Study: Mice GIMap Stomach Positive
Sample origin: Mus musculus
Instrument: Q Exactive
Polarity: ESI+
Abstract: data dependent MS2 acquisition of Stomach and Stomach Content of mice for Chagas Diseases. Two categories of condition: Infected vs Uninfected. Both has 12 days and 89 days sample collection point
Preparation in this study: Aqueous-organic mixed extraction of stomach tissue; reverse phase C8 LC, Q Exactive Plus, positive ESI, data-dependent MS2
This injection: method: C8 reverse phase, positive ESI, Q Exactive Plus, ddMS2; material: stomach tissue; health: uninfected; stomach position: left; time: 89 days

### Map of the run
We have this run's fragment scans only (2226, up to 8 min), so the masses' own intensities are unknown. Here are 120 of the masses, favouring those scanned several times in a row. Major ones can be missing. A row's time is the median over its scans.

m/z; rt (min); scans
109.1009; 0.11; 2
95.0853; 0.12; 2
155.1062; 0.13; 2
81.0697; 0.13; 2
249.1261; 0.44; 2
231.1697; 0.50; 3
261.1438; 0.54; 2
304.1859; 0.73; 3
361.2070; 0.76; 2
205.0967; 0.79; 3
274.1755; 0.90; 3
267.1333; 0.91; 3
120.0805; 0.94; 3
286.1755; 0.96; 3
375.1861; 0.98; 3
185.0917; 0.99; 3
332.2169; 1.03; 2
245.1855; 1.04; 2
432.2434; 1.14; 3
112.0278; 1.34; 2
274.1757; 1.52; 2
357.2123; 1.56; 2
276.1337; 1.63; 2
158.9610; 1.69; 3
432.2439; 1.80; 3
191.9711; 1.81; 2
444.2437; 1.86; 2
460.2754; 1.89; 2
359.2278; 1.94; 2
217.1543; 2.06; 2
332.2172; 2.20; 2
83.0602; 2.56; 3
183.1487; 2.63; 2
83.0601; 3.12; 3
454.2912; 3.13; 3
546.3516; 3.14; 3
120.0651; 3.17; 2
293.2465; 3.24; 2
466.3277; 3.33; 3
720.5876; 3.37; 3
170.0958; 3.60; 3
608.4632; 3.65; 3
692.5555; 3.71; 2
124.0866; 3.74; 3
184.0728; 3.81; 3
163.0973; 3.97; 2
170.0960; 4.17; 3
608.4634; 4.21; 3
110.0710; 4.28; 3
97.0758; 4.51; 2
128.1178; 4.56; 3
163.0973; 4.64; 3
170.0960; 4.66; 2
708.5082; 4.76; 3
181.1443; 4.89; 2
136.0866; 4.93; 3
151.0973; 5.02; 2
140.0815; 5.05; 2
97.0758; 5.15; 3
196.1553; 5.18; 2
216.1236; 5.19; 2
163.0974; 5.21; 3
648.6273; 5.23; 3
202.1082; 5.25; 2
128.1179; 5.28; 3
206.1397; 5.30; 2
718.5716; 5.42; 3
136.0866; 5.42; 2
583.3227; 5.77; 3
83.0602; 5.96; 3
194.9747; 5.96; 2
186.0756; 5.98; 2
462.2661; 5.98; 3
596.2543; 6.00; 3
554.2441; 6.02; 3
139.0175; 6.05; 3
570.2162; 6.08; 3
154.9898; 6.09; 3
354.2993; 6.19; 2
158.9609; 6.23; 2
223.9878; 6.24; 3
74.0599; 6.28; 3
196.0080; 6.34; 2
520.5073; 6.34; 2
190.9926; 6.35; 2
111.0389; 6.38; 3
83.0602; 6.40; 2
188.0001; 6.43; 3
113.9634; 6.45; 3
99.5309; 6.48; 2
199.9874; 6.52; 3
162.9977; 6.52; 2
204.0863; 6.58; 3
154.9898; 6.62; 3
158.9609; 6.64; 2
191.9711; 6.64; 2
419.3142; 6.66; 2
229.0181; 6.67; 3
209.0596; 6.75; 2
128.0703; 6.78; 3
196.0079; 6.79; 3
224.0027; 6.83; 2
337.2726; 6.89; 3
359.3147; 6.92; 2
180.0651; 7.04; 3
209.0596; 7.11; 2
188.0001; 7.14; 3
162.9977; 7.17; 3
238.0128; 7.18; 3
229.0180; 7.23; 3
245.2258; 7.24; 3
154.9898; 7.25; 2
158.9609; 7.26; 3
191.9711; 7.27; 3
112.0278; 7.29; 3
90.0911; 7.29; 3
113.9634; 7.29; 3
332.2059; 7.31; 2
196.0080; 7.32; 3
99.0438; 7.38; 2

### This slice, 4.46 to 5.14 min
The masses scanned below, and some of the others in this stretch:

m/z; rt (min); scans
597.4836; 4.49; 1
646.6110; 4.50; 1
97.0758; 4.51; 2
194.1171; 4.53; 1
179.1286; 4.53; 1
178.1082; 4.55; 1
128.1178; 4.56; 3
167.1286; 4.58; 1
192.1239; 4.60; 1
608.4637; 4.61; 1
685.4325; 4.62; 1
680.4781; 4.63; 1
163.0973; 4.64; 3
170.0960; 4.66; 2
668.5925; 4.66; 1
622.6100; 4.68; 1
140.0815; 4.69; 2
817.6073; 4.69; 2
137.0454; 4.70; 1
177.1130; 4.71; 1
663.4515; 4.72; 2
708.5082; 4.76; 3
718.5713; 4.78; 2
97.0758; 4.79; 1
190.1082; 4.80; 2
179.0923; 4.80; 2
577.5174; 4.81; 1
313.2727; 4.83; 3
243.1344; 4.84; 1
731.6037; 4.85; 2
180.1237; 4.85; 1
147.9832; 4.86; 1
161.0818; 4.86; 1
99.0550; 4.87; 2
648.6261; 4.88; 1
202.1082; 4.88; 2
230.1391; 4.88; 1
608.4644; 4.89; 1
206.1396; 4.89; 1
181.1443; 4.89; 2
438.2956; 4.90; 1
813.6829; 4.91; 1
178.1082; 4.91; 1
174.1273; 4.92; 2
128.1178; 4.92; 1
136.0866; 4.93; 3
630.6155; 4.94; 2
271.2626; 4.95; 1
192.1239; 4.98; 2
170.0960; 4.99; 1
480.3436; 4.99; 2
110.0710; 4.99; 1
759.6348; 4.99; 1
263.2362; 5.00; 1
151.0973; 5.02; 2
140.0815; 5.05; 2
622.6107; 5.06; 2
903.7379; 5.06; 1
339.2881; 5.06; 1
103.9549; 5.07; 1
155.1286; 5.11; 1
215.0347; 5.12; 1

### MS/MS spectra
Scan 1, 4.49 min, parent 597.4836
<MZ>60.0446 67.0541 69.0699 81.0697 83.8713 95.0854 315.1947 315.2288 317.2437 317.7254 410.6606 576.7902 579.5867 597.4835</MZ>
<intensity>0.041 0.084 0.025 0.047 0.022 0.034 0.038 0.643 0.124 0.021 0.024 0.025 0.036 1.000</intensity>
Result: Ion C37H66NaO4+, likely [M+Na]+ of C37H66O4; structure open. Estimated probability 0.76.
Peaks: 67.0541 C5H7+ | 81.0697 C6H9+ | 95.0854 C7H11+ | 315.2288 C19H32NaO2+ | 317.2437 C19H34NaO2+ | 597.4835 C37H66NaO4+ precursor

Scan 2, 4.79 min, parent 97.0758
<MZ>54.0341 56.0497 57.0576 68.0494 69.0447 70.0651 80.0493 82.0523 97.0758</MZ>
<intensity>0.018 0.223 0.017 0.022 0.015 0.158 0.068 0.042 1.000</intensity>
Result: Ion formula C5H9N2+; adduct and structure open. Estimated probability 1.00.
Peaks: 54.0341 C3H4N+ (loss of C2H5N) | 56.0497 C3H6N+ (loss of C2H3N) | 68.0494 C4H6N+ (loss of CH3N) | 69.0447 C3H5N2+ (loss of C2H4) | 70.0651 C4H8N+ (loss of HCN) | 80.0493 C5H6N+ (loss of NH3) | 97.0758 C5H9N2+ precursor

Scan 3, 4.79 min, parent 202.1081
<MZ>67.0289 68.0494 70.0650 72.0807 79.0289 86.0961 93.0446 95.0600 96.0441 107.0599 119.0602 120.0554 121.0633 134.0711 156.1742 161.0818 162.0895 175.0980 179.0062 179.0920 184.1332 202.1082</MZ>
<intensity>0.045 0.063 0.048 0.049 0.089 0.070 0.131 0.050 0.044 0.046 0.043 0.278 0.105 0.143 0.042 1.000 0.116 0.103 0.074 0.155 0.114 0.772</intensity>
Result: Ion formula C10H12N5+; adduct and structure open. Estimated probability 0.99.
Peaks: 67.0289 C3H3N2+ (loss of C7H9N3) | 68.0494 C4H6N+ (loss of C6H6N4) | 70.0650 C4H8N+ (loss of C6H4N4) | 79.0289 C4H3N2+ (loss of C6H9N3) | 93.0446 C5H5N2+ (loss of C5H7N3) | 95.0600 C5H7N2+ (loss of C5H5N3) | 107.0599 C6H7N2+ (loss of C4H5N3) | 119.0602 C7H7N2+ (loss of C3H5N3) | 120.0554 C6H6N3+ (loss of C4H6N2) | 121.0633 C6H7N3+• | 134.0711 C7H8N3+ (loss of C3H4N2) | 161.0818 C8H9N4+ (loss of C2H3N) | 162.0895 C8H10N4+• | 175.0980 C9H11N4+ (loss of HCN) | 202.1082 C10H12N5+ precursor

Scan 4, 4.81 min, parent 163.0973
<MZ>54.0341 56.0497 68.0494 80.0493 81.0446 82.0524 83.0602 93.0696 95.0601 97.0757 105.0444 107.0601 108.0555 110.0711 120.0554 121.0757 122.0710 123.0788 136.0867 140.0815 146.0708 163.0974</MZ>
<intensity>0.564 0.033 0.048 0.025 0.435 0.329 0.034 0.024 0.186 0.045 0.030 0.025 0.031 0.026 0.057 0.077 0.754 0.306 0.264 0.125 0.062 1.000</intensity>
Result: Ion formula C8H11N4+; adduct and structure open. Estimated probability 1.00.
Peaks: 54.0341 C3H4N+ (loss of C5H7N3) | 56.0497 C3H6N+ (loss of C5H5N3) | 68.0494 C4H6N+ (loss of C4H5N3) | 81.0446 C4H5N2+ (loss of C4H6N2) | 83.0602 C4H7N2+ (loss of C4H4N2) | 95.0601 C5H7N2+ (loss of C3H4N2) | 97.0757 C5H9N2+ (loss of C3H2N2) | 105.0444 C6H5N2+ (loss of C2H6N2) | 108.0555 C5H6N3+ (loss of C3H5N) | 120.0554 C6H6N3+ (loss of C2H5N) | 121.0757 C7H9N2+ (loss of CH2N2) | 122.0710 C6H8N3+ (loss of C2H3N) | 123.0788 C6H9N3+• | 136.0867 C7H10N3+ (loss of HCN) | 146.0708 C8H8N3+ (loss of NH3) | 163.0974 C8H11N4+ precursor

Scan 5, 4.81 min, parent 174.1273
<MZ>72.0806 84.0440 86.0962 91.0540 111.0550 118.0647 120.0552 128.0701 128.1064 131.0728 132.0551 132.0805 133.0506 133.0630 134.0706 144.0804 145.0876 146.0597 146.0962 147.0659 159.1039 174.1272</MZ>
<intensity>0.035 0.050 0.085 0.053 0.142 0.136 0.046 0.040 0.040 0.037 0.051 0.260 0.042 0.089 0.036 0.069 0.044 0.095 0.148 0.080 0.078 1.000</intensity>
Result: Ion formula C12H16N+; adduct and structure open. Estimated probability 1.00.
Peaks: 72.0806 C4H10N+ (loss of C8H6) | 86.0962 C5H12N+ (loss of C7H4) | 91.0540 C7H7+ (loss of C5H9N) | 118.0647 C8H8N+ (loss of C4H8) | 131.0728 C9H9N+• | 132.0805 C9H10N+ (loss of C3H6) | 144.0804 C10H10N+ (loss of C2H6) | 145.0876 C10H11N+• | 146.0962 C10H12N+ (loss of C2H4) | 159.1039 C11H13N+• | 174.1272 C12H16N+ precursor

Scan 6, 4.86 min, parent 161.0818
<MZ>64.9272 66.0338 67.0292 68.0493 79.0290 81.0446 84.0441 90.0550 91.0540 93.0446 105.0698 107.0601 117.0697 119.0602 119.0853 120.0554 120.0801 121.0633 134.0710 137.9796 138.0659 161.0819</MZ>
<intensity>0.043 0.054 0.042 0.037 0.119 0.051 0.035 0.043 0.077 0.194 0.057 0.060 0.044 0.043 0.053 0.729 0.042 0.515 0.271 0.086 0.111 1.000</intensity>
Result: Ion formula C8H9N4+; adduct and structure open. Estimated probability 1.00.
Peaks: 66.0338 C4H4N+ (loss of C4H5N3) | 67.0292 C3H3N2+ (loss of C5H6N2) | 68.0493 C4H6N+ (loss of C4H3N3) | 79.0290 C4H3N2+ (loss of C4H6N2) | 81.0446 C4H5N2+ (loss of C4H4N2) | 93.0446 C5H5N2+ (loss of C3H4N2) | 107.0601 C6H7N2+ (loss of C2H2N2) | 119.0602 C7H7N2+ (loss of CH2N2) | 120.0554 C6H6N3+ (loss of C2H3N) | 121.0633 C6H7N3+• | 134.0710 C7H8N3+ (loss of HCN) | 161.0819 C8H9N4+ precursor

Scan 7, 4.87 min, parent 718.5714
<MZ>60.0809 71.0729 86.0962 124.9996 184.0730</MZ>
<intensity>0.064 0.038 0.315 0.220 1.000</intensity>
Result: Lipid: PC O-32:1 (C40H80NO7P, [M+H]+).
Peaks: 60.0809 C3H10N+ | 86.0962 C5H12N+ | 124.9996 C2H6O4P+ | 184.0730 C5H15NO4P+

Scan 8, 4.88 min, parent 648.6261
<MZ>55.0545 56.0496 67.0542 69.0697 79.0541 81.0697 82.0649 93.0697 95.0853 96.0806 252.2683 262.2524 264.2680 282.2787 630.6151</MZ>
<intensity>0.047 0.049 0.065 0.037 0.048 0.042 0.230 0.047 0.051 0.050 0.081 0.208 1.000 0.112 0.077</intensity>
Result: Cer 18:1;O2/24:1, C42H81NO3, [M+H]+; ceramide by its class-specific fragments.
Peaks: 55.0545 C4H7+ | 56.0496 C3H6N+ | 67.0542 C5H7+ | 79.0541 C6H7+ | 81.0697 C6H9+ | 82.0649 C5H8N+ | 93.0697 C7H9+ | 95.0853 C7H11+ | 96.0806 C6H10N+ | 252.2683 C17H34N+ | 262.2524 C18H32N+ | 264.2680 C18H34N+ | 282.2787 C18H36NO+ | 630.6151 C42H80NO2+ (loss of H2O)

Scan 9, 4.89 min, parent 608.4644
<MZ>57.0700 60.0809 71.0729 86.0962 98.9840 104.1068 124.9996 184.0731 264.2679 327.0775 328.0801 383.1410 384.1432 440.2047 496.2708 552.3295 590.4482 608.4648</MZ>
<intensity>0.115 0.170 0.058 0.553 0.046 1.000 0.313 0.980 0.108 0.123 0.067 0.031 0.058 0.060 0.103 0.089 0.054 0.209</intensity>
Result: lysophosphatidylcholine; LPC 24:0; C32H66NO7P; [M+H]+.
Peaks: 57.0700 C4H9+ | 60.0809 C3H10N+ | 86.0962 C5H12N+ | 98.9840 H4O4P+ | 104.1068 C5H14NO+ | 124.9996 C2H6O4P+ | 184.0731 C5H15NO4P+ | 264.2679 C18H34N+ | 608.4648 C32H67NO7P+ precursor

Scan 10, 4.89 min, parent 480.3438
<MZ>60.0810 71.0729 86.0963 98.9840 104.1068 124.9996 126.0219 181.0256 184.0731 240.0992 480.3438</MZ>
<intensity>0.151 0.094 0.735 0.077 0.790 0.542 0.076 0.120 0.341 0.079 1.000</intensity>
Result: Ion formula C24H51NO6P+; adduct and structure open. Estimated probability 1.00. Likely class: Glycerophospholipids.
Peaks: 60.0810 C3H10N+ | 86.0963 C5H12N+ | 98.9840 H4O4P+ | 104.1068 C5H14NO+ | 124.9996 C2H6O4P+ | 181.0256 C5H10O5P+ | 184.0731 C5H15NO4P+ | 240.0992 C8H19NO5P+ | 480.3438 C24H51NO6P+ precursor

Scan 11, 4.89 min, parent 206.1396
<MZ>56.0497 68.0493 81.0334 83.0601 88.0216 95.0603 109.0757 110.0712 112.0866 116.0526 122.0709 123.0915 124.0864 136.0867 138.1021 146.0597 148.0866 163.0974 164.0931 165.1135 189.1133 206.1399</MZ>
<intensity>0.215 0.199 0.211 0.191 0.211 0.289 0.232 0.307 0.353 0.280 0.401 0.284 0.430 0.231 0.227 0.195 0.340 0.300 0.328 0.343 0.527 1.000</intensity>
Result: Ion formula probably C10H16N5+. Estimated probability 0.81.
Peaks: 56.0497 C3H6N+ (loss of C7H10N4) | 68.0493 C4H6N+ (loss of C6H10N4) | 83.0601 C4H7N2+ (loss of C6H9N3) | 95.0603 C5H7N2+ (loss of C5H9N3) | 109.0757 C6H9N2+ (loss of C4H7N3) | 110.0712 C5H8N3+ (loss of C5H8N2) | 112.0866 C5H10N3+ (loss of C5H6N2) | 122.0709 C6H8N3+ (loss of C4H8N2) | 123.0915 C7H11N2+ (loss of C3H5N3) | 124.0864 C6H10N3+ (loss of C4H6N2) | 136.0867 C7H10N3+ (loss of C3H6N2) | 138.1021 C7H12N3+ (loss of C3H4N2) | 148.0866 C8H10N3+ (loss of C2H6N2) | 163.0974 C8H11N4+ (loss of C2H5N) | 164.0931 C7H10N5+ (loss of C3H6) | 165.1135 C8H13N4+ (loss of C2H3N) | 189.1133 C10H13N4+ (loss of NH3) | 206.1399 C10H16N5+ precursor

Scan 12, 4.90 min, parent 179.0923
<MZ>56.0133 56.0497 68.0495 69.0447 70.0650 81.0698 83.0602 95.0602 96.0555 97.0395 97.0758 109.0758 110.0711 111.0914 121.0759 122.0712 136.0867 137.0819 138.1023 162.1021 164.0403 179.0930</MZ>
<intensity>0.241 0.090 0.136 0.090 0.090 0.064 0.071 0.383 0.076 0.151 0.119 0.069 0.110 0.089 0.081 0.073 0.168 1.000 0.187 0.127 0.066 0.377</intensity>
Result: Ion formula C8H11N4O+; adduct and structure open. Estimated probability 0.98.
Peaks: 56.0133 C2H2NO+ (loss of C6H9N3) | 56.0497 C3H6N+ (loss of C5H5N3O) | 68.0495 C4H6N+ (loss of C4H5N3O) | 69.0447 C3H5N2+ (loss of C5H6N2O) | 70.0650 C4H8N+ (loss of C4H3N3O) | 81.0698 C6H9+ (loss of C2H2N4O) | 83.0602 C4H7N2+ (loss of C4H4N2O) | 95.0602 C5H7N2+ (loss of C3H4N2O) | 96.0555 C4H6N3+ (loss of C4H5NO) | 97.0395 C4H5N2O+ (loss of C4H6N2) | 97.0758 C5H9N2+ (loss of C3H2N2O) | 109.0758 C6H9N2+ (loss of C2H2N2O) | 110.0711 C5H8N3+ (loss of C3H3NO) | 111.0914 C6H11N2+ (loss of C2N2O) | 121.0759 C7H9N2+ (loss of CH2N2O) | 122.0712 C6H8N3+ (loss of C2H3NO) | 136.0867 C7H10N3+ (loss of HNCO) | 137.0819 C6H9N4+ (loss of C2H2O) | 179.0930 C8H11N4O+ precursor

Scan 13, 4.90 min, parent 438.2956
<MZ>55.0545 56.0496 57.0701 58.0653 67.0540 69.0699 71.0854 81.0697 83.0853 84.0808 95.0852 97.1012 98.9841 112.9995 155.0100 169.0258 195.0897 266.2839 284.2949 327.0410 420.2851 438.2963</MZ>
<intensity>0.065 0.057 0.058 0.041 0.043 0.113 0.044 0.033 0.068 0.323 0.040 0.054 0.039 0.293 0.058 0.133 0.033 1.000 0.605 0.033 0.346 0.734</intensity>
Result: Level 3: C21H44NO6P | [M+H]+ | LPE O-16:1 or isomer. Compound class: ether lysophosphatidylethanolamine.
Peaks: 81.0697 C6H9+ | 83.0853 C6H11+ | 84.0808 C5H10N+ | 95.0852 C7H11+ | 97.1012 C7H13+ | 98.9841 H4O4P+ | 155.0100 C3H8O5P+ | 266.2839 C18H36N+ (loss of C3H9O6P) | 284.2949 C18H38NO+ (loss of C3H7O5P) | 420.2851 C21H43NO5P+ (loss of H2O) | 438.2963 C21H45NO6P+ precursor

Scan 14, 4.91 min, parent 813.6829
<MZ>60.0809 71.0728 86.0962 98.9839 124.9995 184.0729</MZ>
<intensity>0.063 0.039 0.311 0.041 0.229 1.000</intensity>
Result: Fragments are those of a sphingomyelin. Mass fits SM 42:2;O2, C47H93N2O6P, as [M+H]+.
Peaks: 60.0809 C3H10N+ | 86.0962 C5H12N+ | 98.9839 H4O4P+ | 124.9995 C2H6O4P+ | 184.0729 C5H15NO4P+

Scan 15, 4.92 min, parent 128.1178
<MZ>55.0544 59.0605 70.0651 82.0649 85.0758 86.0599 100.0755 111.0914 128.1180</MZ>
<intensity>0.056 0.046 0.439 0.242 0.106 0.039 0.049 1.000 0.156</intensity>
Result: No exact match. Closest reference: 2-(Piperazin-1-yl)ethanamine, NCCN1CCNCC1 ([M+H]+ 130.1339), shifted by -2.0157 (-H2). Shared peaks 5, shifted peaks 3. That gives C6H13N3 ([M+H]+). The link is tentative.
Peaks: 70.0651 C4H8N+ (loss of C2H6N2) | 82.0649 C5H8N+ (loss of CH6N2) | 85.0758 C4H9N2+ (loss of C2H5N) | 111.0914 C6H11N2+ (loss of NH3) | 128.1180 C6H14N3+ precursor

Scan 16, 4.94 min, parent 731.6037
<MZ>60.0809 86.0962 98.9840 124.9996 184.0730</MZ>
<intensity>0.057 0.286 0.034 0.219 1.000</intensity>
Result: [M+H]+ of SM 36:1;O2, C41H83N2O6P (rule-based lipid annotation). Sum composition; the individual chains are not resolved.
Peaks: 60.0809 C3H10N+ | 86.0962 C5H12N+ | 124.9996 C2H6O4P+ | 184.0730 C5H15NO4P+

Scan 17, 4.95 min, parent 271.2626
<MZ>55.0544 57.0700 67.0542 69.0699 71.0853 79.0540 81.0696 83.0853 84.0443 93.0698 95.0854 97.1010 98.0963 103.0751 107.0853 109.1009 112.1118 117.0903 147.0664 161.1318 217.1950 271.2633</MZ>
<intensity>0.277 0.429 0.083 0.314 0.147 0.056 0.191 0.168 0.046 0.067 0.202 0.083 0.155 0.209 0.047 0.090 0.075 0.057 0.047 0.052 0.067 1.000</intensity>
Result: Ion C17H35O2+, likely [M+H]+ of C17H34O2; structure open. Estimated probability 0.98.
Peaks: 55.0544 C4H7+ | 57.0700 C4H9+ | 67.0542 C5H7+ | 69.0699 C5H9+ | 71.0853 C5H11+ | 79.0540 C6H7+ | 81.0696 C6H9+ | 83.0853 C6H11+ (loss of C11H24O2) | 93.0698 C7H9+ | 95.0854 C7H11+ | 97.1010 C7H13+ (loss of C10H22O2) | 103.0751 C5H11O2+ (loss of C12H24) | 107.0853 C8H11+ | 109.1009 C8H13+ | 117.0903 C6H13O2+ (loss of C11H22) | 271.2633 C17H35O2+ precursor

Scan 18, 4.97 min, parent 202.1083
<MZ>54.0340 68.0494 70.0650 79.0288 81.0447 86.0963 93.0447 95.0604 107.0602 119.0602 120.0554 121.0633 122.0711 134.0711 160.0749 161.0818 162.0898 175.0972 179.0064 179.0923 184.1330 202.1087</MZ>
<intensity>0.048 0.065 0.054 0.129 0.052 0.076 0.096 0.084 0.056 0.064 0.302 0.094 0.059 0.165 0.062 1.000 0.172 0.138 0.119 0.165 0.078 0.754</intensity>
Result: Ion formula C10H12N5+; adduct and structure open. Estimated probability 0.99.
Peaks: 54.0340 C3H4N+ (loss of C7H8N4) | 68.0494 C4H6N+ (loss of C6H6N4) | 70.0650 C4H8N+ (loss of C6H4N4) | 79.0288 C4H3N2+ (loss of C6H9N3) | 81.0447 C4H5N2+ (loss of C6H7N3) | 93.0447 C5H5N2+ (loss of C5H7N3) | 95.0604 C5H7N2+ (loss of C5H5N3) | 107.0602 C6H7N2+ (loss of C4H5N3) | 119.0602 C7H7N2+ (loss of C3H5N3) | 120.0554 C6H6N3+ (loss of C4H6N2) | 122.0711 C6H8N3+ (loss of C4H4N2) | 134.0711 C7H8N3+ (loss of C3H4N2) | 161.0818 C8H9N4+ (loss of C2H3N) | 162.0898 C8H10N4+• | 175.0972 C9H11N4+ (loss of HCN) | 202.1087 C10H12N5+ precursor

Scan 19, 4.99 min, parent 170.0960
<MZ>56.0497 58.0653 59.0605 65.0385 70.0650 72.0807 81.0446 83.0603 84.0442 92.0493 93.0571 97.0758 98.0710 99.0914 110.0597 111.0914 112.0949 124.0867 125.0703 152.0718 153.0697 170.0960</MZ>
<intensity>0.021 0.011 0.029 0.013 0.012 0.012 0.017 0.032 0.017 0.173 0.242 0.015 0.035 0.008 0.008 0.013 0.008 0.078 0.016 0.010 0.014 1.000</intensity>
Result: Ion formula C12H12N+; adduct and structure open. Estimated probability 1.00. Likely class: Benzene and substituted derivatives.
Peaks: 56.0497 C3H6N+ (loss of C9H6) | 65.0385 C5H5+ (loss of C7H7N) | 70.0650 C4H8N+ (loss of C8H4) | 92.0493 C6H6N+ (loss of C6H6) | 93.0571 C6H7N+• | 153.0697 C12H9+ (loss of NH3) | 170.0960 C12H12N+ precursor

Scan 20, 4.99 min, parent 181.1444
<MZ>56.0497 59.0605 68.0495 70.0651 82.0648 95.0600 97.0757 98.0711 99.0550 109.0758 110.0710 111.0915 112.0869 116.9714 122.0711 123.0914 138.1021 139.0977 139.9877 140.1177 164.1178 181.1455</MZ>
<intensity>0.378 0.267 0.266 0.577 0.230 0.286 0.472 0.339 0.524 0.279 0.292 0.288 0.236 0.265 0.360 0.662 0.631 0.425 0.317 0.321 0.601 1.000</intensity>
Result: Ion formula C9H17N4+; adduct and structure open. Estimated probability 0.98.
Peaks: 56.0497 C3H6N+ (loss of C6H11N3) | 59.0605 C2H7N2+ (loss of C7H10N2) | 68.0495 C4H6N+ (loss of C5H11N3) | 70.0651 C4H8N+ (loss of C5H9N3) | 82.0648 C5H8N+ (loss of C4H9N3) | 95.0600 C5H7N2+ (loss of C4H10N2) | 97.0757 C5H9N2+ (loss of C4H8N2) | 98.0711 C4H8N3+ (loss of C5H9N) | 109.0758 C6H9N2+ (loss of C3H8N2) | 110.0710 C5H8N3+ (loss of C4H9N) | 111.0915 C6H11N2+ (loss of C3H6N2) | 112.0869 C5H10N3+ (loss of C4H7N) | 122.0711 C6H8N3+ (loss of C3H9N) | 123.0914 C7H11N2+ (loss of C2H6N2) | 138.1021 C7H12N3+ (loss of C2H5N) | 139.0977 C6H11N4+ (loss of C3H6) | 140.1177 C7H14N3+ (loss of C2H3N) | 164.1178 C9H14N3+ (loss of NH3) | 181.1455 C9H17N4+ precursor

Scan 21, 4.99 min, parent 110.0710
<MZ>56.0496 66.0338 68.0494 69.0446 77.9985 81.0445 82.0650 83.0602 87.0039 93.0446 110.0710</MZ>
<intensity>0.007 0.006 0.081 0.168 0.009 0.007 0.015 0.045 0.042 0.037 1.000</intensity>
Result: Ion formula C5H8N3+; adduct and structure open. Estimated probability 1.00.
Peaks: 56.0496 C3H6N+ (loss of C2H2N2) | 68.0494 C4H6N+ (loss of CH2N2) | 69.0446 C3H5N2+ (loss of C2H3N) | 83.0602 C4H7N2+ (loss of HCN) | 93.0446 C5H5N2+ (loss of NH3) | 110.0710 C5H8N3+ precursor

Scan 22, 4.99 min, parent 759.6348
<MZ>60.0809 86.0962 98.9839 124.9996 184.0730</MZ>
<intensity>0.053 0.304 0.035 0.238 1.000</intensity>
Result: sphingomyelin; SM 38:1;O2; C43H87N2O6P; [M+H]+.
Peaks: 60.0809 C3H10N+ | 86.0962 C5H12N+ | 124.9996 C2H6O4P+ | 184.0730 C5H15NO4P+

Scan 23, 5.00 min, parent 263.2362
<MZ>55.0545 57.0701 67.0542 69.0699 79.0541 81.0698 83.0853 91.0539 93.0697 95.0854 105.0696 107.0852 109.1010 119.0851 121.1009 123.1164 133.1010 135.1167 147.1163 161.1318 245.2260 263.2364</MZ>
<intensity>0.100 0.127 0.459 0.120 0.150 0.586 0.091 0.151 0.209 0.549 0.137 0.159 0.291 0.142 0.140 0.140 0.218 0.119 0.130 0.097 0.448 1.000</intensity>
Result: The ion is best explained as C18H31O+.
Peaks: 55.0545 C4H7+ | 57.0701 C4H9+ | 67.0542 C5H7+ (loss of C13H24O) | 69.0699 C5H9+ (loss of C13H22O) | 79.0541 C6H7+ (loss of C12H24O) | 81.0698 C6H9+ (loss of C12H22O) | 83.0853 C6H11+ (loss of C12H20O) | 91.0539 C7H7+ (loss of C11H24O) | 93.0697 C7H9+ (loss of C11H22O) | 95.0854 C7H11+ (loss of C11H20O) | 105.0696 C8H9+ (loss of C10H22O) | 107.0852 C8H11+ (loss of C10H20O) | 109.1010 C8H13+ (loss of C10H18O) | 119.0851 C9H11+ (loss of C9H20O) | 121.1009 C9H13+ (loss of C9H18O) | 123.1164 C9H15+ (loss of C9H16O) | 133.1010 C10H13+ (loss of C8H18O) | 135.1167 C10H15+ (loss of C8H16O) | 147.1163 C11H15+ (loss of C7H16O) | 161.1318 C12H17+ (loss of C6H14O) | 245.2260 C18H29+ (loss of H2O) | 263.2364 C18H31O+ precursor

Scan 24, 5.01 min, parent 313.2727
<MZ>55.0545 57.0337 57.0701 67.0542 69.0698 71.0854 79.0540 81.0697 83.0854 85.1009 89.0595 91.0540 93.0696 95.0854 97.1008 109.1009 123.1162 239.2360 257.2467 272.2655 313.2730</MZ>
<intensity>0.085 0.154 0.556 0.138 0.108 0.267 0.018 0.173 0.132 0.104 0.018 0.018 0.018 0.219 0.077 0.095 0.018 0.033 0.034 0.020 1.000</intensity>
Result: Ion formula C19H37O3+; adduct and structure open. Estimated probability 1.00. Likely class: Glycerolipids.
Peaks: 55.0545 C4H7+ | 57.0337 C3H5O+ | 57.0701 C4H9+ | 67.0542 C5H7+ | 69.0698 C5H9+ | 71.0854 C5H11+ | 81.0697 C6H9+ | 83.0854 C6H11+ | 85.1009 C6H13+ | 95.0854 C7H11+ | 97.1008 C7H13+ | 109.1009 C8H13+ | 239.2360 C16H31O+ (loss of C3H6O2) | 257.2467 C16H33O2+ (loss of C3H4O) | 313.2730 C19H37O3+ precursor

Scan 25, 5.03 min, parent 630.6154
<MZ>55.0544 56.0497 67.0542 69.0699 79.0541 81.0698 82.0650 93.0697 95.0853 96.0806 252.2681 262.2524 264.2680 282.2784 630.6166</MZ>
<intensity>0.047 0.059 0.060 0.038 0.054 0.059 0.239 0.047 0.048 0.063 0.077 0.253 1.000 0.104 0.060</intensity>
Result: Comes out with scan 8, and together they fit one molecule, C42H81NO3, as [M+H]+ there and [M+H-H2O]+ here. The fragments point to ceramide: Cer 18:1;O2/24:1, C42H81NO3, [M+H-H2O]+.
Peaks: 55.0544 C4H7+ | 56.0497 C3H6N+ | 67.0542 C5H7+ | 79.0541 C6H7+ | 81.0698 C6H9+ | 82.0650 C5H8N+ | 93.0697 C7H9+ | 95.0853 C7H11+ | 96.0806 C6H10N+ | 252.2681 C17H34N+ | 262.2524 C18H32N+ | 264.2680 C18H34N+ | 282.2784 C18H36NO+ | 630.6166 C42H80NO2+ precursor

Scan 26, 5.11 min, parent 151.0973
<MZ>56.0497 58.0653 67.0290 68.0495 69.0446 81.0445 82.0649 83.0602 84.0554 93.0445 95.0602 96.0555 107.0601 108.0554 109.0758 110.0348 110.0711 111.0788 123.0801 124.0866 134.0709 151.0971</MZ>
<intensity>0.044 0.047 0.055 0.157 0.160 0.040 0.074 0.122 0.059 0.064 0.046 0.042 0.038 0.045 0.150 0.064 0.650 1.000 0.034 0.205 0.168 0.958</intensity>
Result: Ion formula C7H11N4+; adduct and structure open. Estimated probability 0.99.
Peaks: 56.0497 C3H6N+ (loss of C4H5N3) | 58.0653 C3H8N+ (loss of C4H3N3) | 67.0290 C3H3N2+ (loss of C4H8N2) | 68.0495 C4H6N+ (loss of C3H5N3) | 69.0446 C3H5N2+ (loss of C4H6N2) | 81.0445 C4H5N2+ (loss of C3H6N2) | 82.0649 C5H8N+ (loss of C2H3N3) | 83.0602 C4H7N2+ (loss of C3H4N2) | 84.0554 C3H6N3+ (loss of C4H5N) | 93.0445 C5H5N2+ (loss of C2H6N2) | 95.0602 C5H7N2+ (loss of C2H4N2) | 96.0555 C4H6N3+ (loss of C3H5N) | 108.0554 C5H6N3+ (loss of C2H5N) | 109.0758 C6H9N2+ (loss of CH2N2) | 110.0711 C5H8N3+ (loss of C2H3N) | 124.0866 C6H10N3+ (loss of HCN) | 134.0709 C7H8N3+ (loss of NH3) | 151.0971 C7H11N4+ precursor

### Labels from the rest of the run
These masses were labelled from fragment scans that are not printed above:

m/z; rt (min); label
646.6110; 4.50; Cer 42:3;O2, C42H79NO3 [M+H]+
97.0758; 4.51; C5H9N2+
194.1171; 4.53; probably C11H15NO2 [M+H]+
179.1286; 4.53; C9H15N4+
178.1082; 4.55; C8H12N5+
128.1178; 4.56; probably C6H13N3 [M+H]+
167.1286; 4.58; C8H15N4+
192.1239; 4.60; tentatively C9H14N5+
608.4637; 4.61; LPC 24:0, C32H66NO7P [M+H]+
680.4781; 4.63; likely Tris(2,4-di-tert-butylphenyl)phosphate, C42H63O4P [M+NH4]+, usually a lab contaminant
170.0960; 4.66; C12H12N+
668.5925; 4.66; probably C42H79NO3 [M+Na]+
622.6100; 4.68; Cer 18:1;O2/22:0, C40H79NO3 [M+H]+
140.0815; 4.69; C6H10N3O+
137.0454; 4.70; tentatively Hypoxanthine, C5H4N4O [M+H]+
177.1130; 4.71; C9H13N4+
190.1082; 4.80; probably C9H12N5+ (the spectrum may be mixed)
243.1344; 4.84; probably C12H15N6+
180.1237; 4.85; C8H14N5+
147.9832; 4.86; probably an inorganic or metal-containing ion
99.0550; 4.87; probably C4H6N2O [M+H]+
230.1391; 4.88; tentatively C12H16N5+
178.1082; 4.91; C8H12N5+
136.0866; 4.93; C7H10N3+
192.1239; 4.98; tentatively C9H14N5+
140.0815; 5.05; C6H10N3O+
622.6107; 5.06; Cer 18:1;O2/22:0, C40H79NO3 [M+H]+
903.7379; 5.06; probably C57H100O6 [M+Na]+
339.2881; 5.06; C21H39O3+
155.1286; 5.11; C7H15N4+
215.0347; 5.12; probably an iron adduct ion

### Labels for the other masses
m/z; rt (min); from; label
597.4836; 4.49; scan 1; probably C37H66O4 [M+Na]+
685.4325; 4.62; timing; probably [M+Na]+ of the molecule that gives 680.4781 (likely Tris(2,4-di-tert-butylphenyl)phosphate), usually a lab contaminant
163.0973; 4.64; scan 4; C8H11N4+
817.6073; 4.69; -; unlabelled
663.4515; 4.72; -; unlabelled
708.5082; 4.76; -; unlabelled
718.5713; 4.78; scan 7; PC O-32:1, C40H80NO7P [M+H]+
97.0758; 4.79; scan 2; C5H9N2+
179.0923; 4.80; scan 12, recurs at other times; C8H11N4O+ (perhaps background, or a peak's tail)
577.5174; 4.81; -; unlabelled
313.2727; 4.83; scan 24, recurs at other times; C19H37O3+ (perhaps background, or a peak's tail)
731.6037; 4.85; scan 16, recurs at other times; SM 36:1;O2, C41H83N2O6P [M+H]+ (perhaps background, or a peak's tail)
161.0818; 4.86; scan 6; C8H9N4+
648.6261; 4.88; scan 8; Cer 18:1;O2/24:1, C42H81NO3 [M+H]+
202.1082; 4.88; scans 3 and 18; C10H12N5+
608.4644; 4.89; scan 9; LPC 24:0, C32H66NO7P [M+H]+
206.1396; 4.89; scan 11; tentatively C10H16N5+
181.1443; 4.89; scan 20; C9H17N4+
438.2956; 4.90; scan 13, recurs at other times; tentatively LPE O-16:1 or an isomer, C21H44NO6P [M+H]+ (perhaps background, or a peak's tail)
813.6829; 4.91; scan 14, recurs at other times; SM 42:2;O2, C47H93N2O6P [M+H]+ (perhaps background, or a peak's tail)
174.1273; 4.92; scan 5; C12H16N+
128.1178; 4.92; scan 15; probably C6H13N3 [M+H]+
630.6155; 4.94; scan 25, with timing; probably [M+H-H2O]+ of the molecule that gives 648.6261 (Cer 18:1;O2/24:1)
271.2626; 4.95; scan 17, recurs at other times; probably C17H34O2 [M+H]+ (perhaps background, or a peak's tail)
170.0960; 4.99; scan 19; C12H12N+
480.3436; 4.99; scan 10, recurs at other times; C24H51NO6P+ (perhaps background, or a peak's tail)
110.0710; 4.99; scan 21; C5H8N3+
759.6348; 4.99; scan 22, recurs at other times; SM 38:1;O2, C43H87N2O6P [M+H]+ (perhaps background, or a peak's tail)
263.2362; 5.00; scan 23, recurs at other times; C18H31O+ (perhaps background, or a peak's tail)
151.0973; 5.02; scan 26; C7H11N4+
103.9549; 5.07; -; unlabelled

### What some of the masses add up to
- At 4.63 min, 2 masses probably come from one molecule, likely Tris(2,4-di-tert-butylphenyl)phosphate (C42H63O4P), usually a lab contaminant: 680.4781 [M+NH4]+ and 685.4325 [M+Na]+.
- At 4.88 min, 2 masses probably come from one molecule, Cer 18:1;O2/24:1 (C42H81NO3): 648.6261 [M+H]+ and 630.6155 [M+H-H2O]+.